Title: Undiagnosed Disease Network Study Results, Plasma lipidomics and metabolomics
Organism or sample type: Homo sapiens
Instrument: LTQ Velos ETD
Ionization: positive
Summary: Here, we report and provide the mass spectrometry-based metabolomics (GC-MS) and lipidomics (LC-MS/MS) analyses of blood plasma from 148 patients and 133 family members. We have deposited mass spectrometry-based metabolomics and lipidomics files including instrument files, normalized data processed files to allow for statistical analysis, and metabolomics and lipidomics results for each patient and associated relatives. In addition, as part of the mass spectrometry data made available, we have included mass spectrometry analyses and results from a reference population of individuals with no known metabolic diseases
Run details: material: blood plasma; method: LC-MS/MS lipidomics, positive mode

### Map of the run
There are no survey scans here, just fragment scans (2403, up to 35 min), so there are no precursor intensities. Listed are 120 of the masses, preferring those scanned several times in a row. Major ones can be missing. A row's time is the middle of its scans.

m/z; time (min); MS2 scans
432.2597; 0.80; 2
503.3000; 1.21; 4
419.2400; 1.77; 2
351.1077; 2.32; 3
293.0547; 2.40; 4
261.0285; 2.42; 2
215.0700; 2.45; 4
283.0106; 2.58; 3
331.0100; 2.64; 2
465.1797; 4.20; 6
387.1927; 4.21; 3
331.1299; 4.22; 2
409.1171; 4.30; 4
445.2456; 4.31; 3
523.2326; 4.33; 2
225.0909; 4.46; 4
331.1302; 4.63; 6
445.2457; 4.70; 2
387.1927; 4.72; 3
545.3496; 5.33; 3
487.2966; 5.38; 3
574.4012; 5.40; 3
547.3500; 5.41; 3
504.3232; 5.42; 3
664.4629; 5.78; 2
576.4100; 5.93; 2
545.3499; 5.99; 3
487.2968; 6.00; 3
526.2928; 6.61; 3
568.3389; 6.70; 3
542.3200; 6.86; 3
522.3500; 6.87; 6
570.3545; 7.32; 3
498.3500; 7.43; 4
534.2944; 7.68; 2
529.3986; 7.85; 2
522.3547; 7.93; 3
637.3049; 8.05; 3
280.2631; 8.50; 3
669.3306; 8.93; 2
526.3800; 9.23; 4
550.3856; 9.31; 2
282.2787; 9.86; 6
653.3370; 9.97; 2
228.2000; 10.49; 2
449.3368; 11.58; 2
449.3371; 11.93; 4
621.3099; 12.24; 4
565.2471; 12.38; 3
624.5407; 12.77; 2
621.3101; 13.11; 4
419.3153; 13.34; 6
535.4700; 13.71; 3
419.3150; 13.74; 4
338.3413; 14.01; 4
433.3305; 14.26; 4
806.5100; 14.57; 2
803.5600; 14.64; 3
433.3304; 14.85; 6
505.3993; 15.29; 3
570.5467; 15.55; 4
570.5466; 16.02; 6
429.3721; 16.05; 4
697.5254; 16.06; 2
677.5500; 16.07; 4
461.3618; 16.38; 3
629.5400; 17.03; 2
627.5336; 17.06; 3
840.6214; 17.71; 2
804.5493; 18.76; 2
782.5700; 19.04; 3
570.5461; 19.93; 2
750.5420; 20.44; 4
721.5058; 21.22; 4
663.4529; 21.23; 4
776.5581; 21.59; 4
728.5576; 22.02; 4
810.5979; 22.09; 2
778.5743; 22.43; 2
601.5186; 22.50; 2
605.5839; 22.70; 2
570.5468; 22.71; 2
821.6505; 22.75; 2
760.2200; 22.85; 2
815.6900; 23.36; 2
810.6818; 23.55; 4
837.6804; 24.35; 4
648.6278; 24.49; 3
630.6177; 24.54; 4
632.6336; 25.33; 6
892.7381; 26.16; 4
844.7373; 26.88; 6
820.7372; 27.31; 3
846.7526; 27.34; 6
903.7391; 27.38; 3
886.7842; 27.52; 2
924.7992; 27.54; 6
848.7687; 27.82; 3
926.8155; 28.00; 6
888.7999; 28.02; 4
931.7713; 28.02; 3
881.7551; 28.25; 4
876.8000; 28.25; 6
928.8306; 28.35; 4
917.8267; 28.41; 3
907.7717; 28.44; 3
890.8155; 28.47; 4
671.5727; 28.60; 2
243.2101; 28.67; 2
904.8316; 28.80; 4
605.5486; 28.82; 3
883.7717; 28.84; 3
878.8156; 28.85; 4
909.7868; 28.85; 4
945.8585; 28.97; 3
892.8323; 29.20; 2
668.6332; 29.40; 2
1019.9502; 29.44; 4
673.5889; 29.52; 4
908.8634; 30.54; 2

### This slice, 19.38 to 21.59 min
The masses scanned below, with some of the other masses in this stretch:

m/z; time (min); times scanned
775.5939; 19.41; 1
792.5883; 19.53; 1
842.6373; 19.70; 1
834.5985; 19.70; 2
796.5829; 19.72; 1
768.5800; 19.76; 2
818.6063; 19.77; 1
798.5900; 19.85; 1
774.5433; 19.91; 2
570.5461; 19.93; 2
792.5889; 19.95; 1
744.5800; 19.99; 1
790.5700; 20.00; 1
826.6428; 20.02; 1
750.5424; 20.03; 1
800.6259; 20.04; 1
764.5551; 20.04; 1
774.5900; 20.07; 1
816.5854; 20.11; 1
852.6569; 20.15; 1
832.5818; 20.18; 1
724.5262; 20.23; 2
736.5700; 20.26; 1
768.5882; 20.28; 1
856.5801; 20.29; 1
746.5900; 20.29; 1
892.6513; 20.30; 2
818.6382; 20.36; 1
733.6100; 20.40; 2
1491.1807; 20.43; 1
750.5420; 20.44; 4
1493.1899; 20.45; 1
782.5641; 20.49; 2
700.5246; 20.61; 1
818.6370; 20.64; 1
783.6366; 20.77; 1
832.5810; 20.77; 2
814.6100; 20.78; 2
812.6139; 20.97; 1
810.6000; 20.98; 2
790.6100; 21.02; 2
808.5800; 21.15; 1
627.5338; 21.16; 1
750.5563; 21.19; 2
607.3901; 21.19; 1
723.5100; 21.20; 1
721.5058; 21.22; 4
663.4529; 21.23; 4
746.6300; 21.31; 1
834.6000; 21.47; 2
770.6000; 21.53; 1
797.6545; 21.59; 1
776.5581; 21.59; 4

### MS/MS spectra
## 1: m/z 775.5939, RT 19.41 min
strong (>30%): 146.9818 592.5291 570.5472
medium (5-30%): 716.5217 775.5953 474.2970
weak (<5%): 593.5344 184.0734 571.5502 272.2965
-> Best ion formula, uncertain: C42H84N2O8P+. A better scan would help confirm this.
Fragment ions: m/z 474.2970 C24H45NO6P+; m/z 570.5472 C35H72NO4+; m/z 592.5291 C37H70NO4+; m/z 716.5217 C39H75NO8P+ (loss of C3H9N); m/z 775.5953 C42H84N2O8P+ (precursor)

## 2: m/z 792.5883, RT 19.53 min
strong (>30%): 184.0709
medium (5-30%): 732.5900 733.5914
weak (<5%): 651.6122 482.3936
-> Best ion formula, uncertain: C46H83NO7P+.

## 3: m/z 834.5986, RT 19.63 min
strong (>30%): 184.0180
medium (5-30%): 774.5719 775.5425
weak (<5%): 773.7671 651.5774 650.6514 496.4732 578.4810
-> Best ion formula, uncertain: C48H85NO8P+. A better scan would help confirm this. Some main peaks are unassigned, so the spectrum may be mixed.

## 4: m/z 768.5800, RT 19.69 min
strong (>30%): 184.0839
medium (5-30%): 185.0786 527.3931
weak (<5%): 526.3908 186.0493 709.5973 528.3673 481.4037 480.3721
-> Best ion formula, uncertain: C44H81NO7P+. What was isolated is the M+2 isotope of that ion.

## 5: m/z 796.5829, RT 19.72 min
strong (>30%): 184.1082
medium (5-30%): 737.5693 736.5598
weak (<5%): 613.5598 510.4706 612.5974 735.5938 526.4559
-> Best ion formula, uncertain: C45H83NO8P+. A better scan would help confirm this.

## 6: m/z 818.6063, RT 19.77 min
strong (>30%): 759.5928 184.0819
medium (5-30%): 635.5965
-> C48H85NO7P+; most likely C48H84NO7P as [M+H]+. No structure assigned. A better scan would help confirm this.
Fragment ions: m/z 635.5965 C41H79O4+; m/z 759.5928 C46H82NO5P+•

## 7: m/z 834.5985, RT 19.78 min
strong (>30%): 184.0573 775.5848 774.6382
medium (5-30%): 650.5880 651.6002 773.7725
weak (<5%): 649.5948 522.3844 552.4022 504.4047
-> Best ion formula, uncertain: C48H85NO8P+. A better scan would help confirm this.

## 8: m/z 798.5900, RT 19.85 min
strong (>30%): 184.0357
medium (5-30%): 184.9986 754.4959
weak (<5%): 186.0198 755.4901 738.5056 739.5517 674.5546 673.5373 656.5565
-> Best ion formula, uncertain: C45H83NO8P+. What was isolated is the M+2 isotope of that ion.

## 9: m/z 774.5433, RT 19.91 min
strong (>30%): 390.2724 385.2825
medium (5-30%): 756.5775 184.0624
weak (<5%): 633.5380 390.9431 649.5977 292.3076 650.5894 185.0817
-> Best ion formula, uncertain: C45H77NO7P+. A better scan would help confirm this. Some main peaks are unassigned, so the spectrum may be mixed.

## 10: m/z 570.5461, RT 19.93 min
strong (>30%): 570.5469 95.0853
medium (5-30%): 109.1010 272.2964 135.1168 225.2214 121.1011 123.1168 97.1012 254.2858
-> Best ion formula, uncertain: C35H72NO4+. A better scan would help confirm this.
Fragment ions: m/z 95.0853 C7H11+; m/z 97.1012 C7H13+; m/z 109.1010 C8H13+; m/z 121.1011 C9H13+; m/z 123.1168 C9H15+; m/z 135.1168 C10H15+; m/z 225.2214 C15H29O+; m/z 570.5469 C35H72NO4+ (precursor)

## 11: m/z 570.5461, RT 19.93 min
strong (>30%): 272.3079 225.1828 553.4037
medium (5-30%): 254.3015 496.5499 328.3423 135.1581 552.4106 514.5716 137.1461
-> Best ion formula, uncertain: C35H72NO4+. A better scan would help confirm this.

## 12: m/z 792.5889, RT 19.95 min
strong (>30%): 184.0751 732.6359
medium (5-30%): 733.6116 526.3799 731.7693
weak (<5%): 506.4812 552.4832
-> C46H83NO7P+; most likely C46H82NO7P as [M+H]+. No structure assigned. Class: Glycerophospholipids.
Fragment ions: m/z 184.0751 C12H10NO+

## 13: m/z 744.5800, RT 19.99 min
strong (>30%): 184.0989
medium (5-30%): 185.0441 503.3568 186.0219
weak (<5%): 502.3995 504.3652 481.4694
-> Best ion formula, uncertain: C42H81NO7P+. What was isolated is the M+2 isotope of that ion.

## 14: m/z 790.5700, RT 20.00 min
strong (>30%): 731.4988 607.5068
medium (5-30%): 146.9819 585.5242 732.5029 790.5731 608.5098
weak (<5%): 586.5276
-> C44H82NNaO7P+; most likely C44H82NO7P as [M+Na]+. No structure assigned.
Fragment ions: m/z 146.9819 C2H5NaO4P+; m/z 731.4988 C41H73NaO7P+ (loss of C3H9N); m/z 790.5731 C44H82NNaO7P+ (precursor)

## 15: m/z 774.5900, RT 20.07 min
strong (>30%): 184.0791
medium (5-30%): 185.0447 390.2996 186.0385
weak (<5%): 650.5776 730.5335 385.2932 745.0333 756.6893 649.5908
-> Best ion formula, uncertain: C46H80NO8+. A better scan would help confirm this. Some main peaks are unassigned, so the spectrum may be mixed.

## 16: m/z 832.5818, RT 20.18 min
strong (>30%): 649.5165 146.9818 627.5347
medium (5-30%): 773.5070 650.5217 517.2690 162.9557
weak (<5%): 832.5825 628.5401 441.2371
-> Ion formula C46H84NNaO8P+; adduct and structure open. Class: Glycerophospholipids.
Fragment ions: m/z 146.9818 C2H5NaO4P+; m/z 517.2690 C27H43NaO6P+; m/z 773.5070 C43H75NaO8P+ (loss of C3H9N); m/z 832.5825 C46H84NNaO8P+ (precursor)

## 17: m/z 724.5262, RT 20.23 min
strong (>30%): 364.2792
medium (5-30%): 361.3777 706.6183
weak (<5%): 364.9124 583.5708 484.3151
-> Best ion formula, uncertain: C41H75NO7P+. A better scan would help confirm this.

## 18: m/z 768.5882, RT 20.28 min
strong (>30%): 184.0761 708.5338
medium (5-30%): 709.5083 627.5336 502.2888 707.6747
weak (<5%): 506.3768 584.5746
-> Best ion formula, uncertain: C44H83NO7P+. A better scan would help confirm this.
Fragment ions: m/z 184.0761 C12H10NO+; m/z 627.5336 C41H71O4+; m/z 708.5338 C41H75NO6P+ (loss of C3H8O)

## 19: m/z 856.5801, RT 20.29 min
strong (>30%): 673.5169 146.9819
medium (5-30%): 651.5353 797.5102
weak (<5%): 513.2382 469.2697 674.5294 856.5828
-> A weak lead: PC 40:6, C48H84NO8P, [M+Na]+.
Fragment ions: m/z 146.9819 C2H5NaO4P+; m/z 513.2382 C27H39NaO6P+; m/z 651.5353 C43H71O4+; m/z 797.5102 C45H75NaO8P+ (loss of C3H9N); m/z 856.5828 C48H84NNaO8P+ (precursor)

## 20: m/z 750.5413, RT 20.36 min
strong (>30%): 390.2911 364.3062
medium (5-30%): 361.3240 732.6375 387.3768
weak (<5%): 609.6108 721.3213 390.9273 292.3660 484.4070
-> Ion formula C43H77NO7P+; adduct and structure open. A better scan would help confirm this.

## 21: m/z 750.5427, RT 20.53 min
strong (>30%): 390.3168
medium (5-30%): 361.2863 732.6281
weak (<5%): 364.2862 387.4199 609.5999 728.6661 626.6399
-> A weak lead: PE 38:4, C43H78NO8P, [M+H-H2O]+.
Fragment ions: m/z 361.2863 C20H42O3P+; m/z 390.3168 C28H40N+

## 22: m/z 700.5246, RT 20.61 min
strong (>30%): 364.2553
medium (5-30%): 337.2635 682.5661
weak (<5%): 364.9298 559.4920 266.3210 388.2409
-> Best ion formula, uncertain: C39H75NO7P+. A better scan would help confirm this.

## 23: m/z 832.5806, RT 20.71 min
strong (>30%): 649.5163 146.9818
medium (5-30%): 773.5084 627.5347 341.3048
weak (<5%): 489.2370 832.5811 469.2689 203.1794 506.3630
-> A weak lead: PC 38:4, C46H84NO8P, [M+Na]+.
Fragment ions: m/z 146.9818 C2H5NaO4P+; m/z 341.3048 C21H41O3+; m/z 489.2370 C25H39NaO6P+; m/z 773.5084 C43H75NaO8P+ (loss of C3H9N); m/z 832.5811 C46H84NNaO8P+ (precursor)

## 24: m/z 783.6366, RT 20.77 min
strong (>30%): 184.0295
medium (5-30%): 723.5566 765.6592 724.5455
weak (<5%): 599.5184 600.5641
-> Ion formula C45H88N2O6P+; adduct and structure open. A better scan would help confirm this.

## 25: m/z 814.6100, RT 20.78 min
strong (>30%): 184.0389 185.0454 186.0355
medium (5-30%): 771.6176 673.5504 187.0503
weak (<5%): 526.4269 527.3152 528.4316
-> A weak lead: PC 38:3, C46H86NO8P, [M+H]+. What was isolated is the M+2 isotope of that ion.

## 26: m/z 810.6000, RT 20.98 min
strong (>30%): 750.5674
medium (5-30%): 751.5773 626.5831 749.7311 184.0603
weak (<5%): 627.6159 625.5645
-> Best ion formula, uncertain: C46H85NO8P+. Some main peaks are unassigned, so the spectrum may be mixed.

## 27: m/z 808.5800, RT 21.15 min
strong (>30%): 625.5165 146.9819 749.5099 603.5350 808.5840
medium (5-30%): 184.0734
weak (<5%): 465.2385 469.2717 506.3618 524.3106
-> Best ion formula, uncertain: C44H84NNaO8P+.
Fragment ions: m/z 146.9819 C2H5NaO4P+; m/z 603.5350 C39H71O4+; m/z 749.5099 C41H75NaO8P+ (loss of C3H9N); m/z 808.5840 C44H84NNaO8P+ (precursor)

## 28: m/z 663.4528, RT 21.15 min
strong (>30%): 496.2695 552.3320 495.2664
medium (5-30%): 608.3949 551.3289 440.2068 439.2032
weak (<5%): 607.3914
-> Likely Tris(2,4-di-tert-butylphenyl)phosphate, CC(C)(C)c1ccc(OP(=O)(Oc2ccc(C(C)(C)C)cc2C(C)(C)C)Oc2ccc(C(C)(C)C)cc2C(C)(C)C)c(C(C)(C)C)c1 (C42H63O4P, [M+H]+).

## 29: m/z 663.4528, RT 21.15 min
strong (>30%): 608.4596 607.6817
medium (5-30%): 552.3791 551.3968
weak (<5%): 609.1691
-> Ion formula C42H64O4P+; adduct and structure open. A better scan would help confirm this. Some main peaks are unassigned, so the spectrum may be mixed.

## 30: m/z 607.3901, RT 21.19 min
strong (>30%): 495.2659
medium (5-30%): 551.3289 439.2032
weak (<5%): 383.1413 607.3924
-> C38H56O4P+; most likely C38H55O4P as [M+H]+. No structure assigned.
Fragment ions: m/z 439.2032 C26H32O4P+; m/z 495.2659 C30H40O4P+; m/z 551.3289 C34H48O4P+ (loss of C4H8); m/z 607.3924 C38H56O4P+ (precursor)
Candidates for C38H55O4P [M+H]+, with the chance of each: CC(C)(C)c1ccc(OP(=O)(Oc2ccc(C(C)(C)C)cc2C(C)(C)C)Oc2ccc(C(C)(C)C)cc2C(C)(C)C)cc1 (in silico) (0.16); (2-tert-butylphenyl) bis(2,4-ditert-butylphenyl) phosphate, CC(C)(C)c1ccc(OP(=O)(Oc2ccccc2C(C)(C)C)Oc2ccc(C(C)(C)C)cc2C(C)(C)C)c(C(C)(C)C)c1 (0.04); other (0.80)

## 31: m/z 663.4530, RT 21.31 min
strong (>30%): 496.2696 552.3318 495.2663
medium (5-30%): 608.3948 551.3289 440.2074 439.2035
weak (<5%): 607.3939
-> Likely Tris(2,4-di-tert-butylphenyl)phosphate, CC(C)(C)c1ccc(OP(=O)(Oc2ccc(C(C)(C)C)cc2C(C)(C)C)Oc2ccc(C(C)(C)C)cc2C(C)(C)C)c(C(C)(C)C)c1 (C42H63O4P, [M+H]+).

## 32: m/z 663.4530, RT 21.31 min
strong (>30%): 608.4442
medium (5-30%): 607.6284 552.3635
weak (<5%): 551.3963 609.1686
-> Ion formula C42H64O4P+; adduct and structure open. A better scan would help confirm this. Some main peaks are unassigned, so the spectrum may be mixed.

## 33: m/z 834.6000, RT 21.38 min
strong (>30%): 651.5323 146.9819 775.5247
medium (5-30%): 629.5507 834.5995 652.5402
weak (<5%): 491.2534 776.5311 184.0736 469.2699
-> Best ion formula, uncertain: C46H86NNaO8P+.
Fragment ions: m/z 146.9819 C2H5NaO4P+; m/z 629.5507 C41H73O4+; m/z 775.5247 C43H77NaO8P+ (loss of C3H9N); m/z 834.5995 C46H86NNaO8P+ (precursor)

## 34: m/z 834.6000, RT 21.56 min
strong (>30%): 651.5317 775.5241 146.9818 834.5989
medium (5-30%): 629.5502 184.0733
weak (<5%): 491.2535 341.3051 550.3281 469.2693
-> Best ion formula, uncertain: C46H86NNaO8P+. Class: Glycerophospholipids.
Fragment ions: m/z 146.9818 C2H5NaO4P+; m/z 775.5241 C43H77NaO8P+ (loss of C3H9N); m/z 834.5989 C46H86NNaO8P+ (precursor)

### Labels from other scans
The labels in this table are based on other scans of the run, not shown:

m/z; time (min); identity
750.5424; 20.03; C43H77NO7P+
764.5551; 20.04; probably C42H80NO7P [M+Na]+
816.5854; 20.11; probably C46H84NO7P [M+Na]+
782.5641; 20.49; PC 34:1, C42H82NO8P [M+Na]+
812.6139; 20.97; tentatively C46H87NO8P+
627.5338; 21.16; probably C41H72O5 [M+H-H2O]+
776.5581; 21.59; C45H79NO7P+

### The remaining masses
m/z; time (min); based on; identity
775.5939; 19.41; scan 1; tentatively C42H84N2O8P+
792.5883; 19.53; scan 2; tentatively C46H83NO7P+
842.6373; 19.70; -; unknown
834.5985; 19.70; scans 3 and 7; tentatively C48H85NO8P+ (the spectrum may be mixed)
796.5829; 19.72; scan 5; tentatively C45H83NO8P+
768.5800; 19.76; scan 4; perhaps an isotope peak of C44H81NO7P+
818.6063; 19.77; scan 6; probably C48H84NO7P [M+H]+
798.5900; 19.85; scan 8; perhaps an isotope peak of C45H83NO8P+
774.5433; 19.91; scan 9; tentatively C45H77NO7P+ (the spectrum may be mixed)
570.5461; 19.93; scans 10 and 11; tentatively C35H72NO4+
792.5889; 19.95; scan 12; probably C46H82NO7P [M+H]+
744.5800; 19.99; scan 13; perhaps an isotope peak of C42H81NO7P+
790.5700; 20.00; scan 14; probably C44H82NO7P [M+Na]+
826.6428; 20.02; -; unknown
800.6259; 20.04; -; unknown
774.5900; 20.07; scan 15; tentatively C46H80NO8+ (the spectrum may be mixed)
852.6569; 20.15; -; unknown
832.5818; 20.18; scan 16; C46H84NNaO8P+
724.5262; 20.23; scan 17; tentatively C41H75NO7P+
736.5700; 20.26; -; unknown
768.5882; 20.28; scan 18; tentatively C44H83NO7P+
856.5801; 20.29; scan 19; tentatively PC 40:6, C48H84NO8P [M+Na]+
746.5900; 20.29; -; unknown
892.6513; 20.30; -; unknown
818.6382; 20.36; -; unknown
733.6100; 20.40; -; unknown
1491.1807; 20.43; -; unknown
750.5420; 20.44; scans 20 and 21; tentatively PE 38:4, C43H78NO8P [M+H-H2O]+
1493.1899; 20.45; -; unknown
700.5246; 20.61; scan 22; tentatively C39H75NO7P+
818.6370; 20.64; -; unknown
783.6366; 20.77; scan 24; probably C45H88N2O6P+
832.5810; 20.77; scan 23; tentatively PC 38:4, C46H84NO8P [M+Na]+
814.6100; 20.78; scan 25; perhaps an isotope peak of C46H87NO8P+
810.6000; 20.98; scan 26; tentatively C46H85NO8P+ (the spectrum may be mixed)
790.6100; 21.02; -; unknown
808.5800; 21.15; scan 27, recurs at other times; tentatively C44H84NNaO8P+ (perhaps background, or a peak's tail)
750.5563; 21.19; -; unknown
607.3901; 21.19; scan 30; probably C38H55O4P [M+H]+
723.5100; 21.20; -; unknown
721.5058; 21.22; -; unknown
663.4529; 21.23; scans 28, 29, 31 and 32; likely Tris(2,4-di-tert-butylphenyl)phosphate, C42H63O4P [M+H]+, usually a lab contaminant
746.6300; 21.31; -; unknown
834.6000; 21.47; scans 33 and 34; tentatively C46H86NNaO8P+
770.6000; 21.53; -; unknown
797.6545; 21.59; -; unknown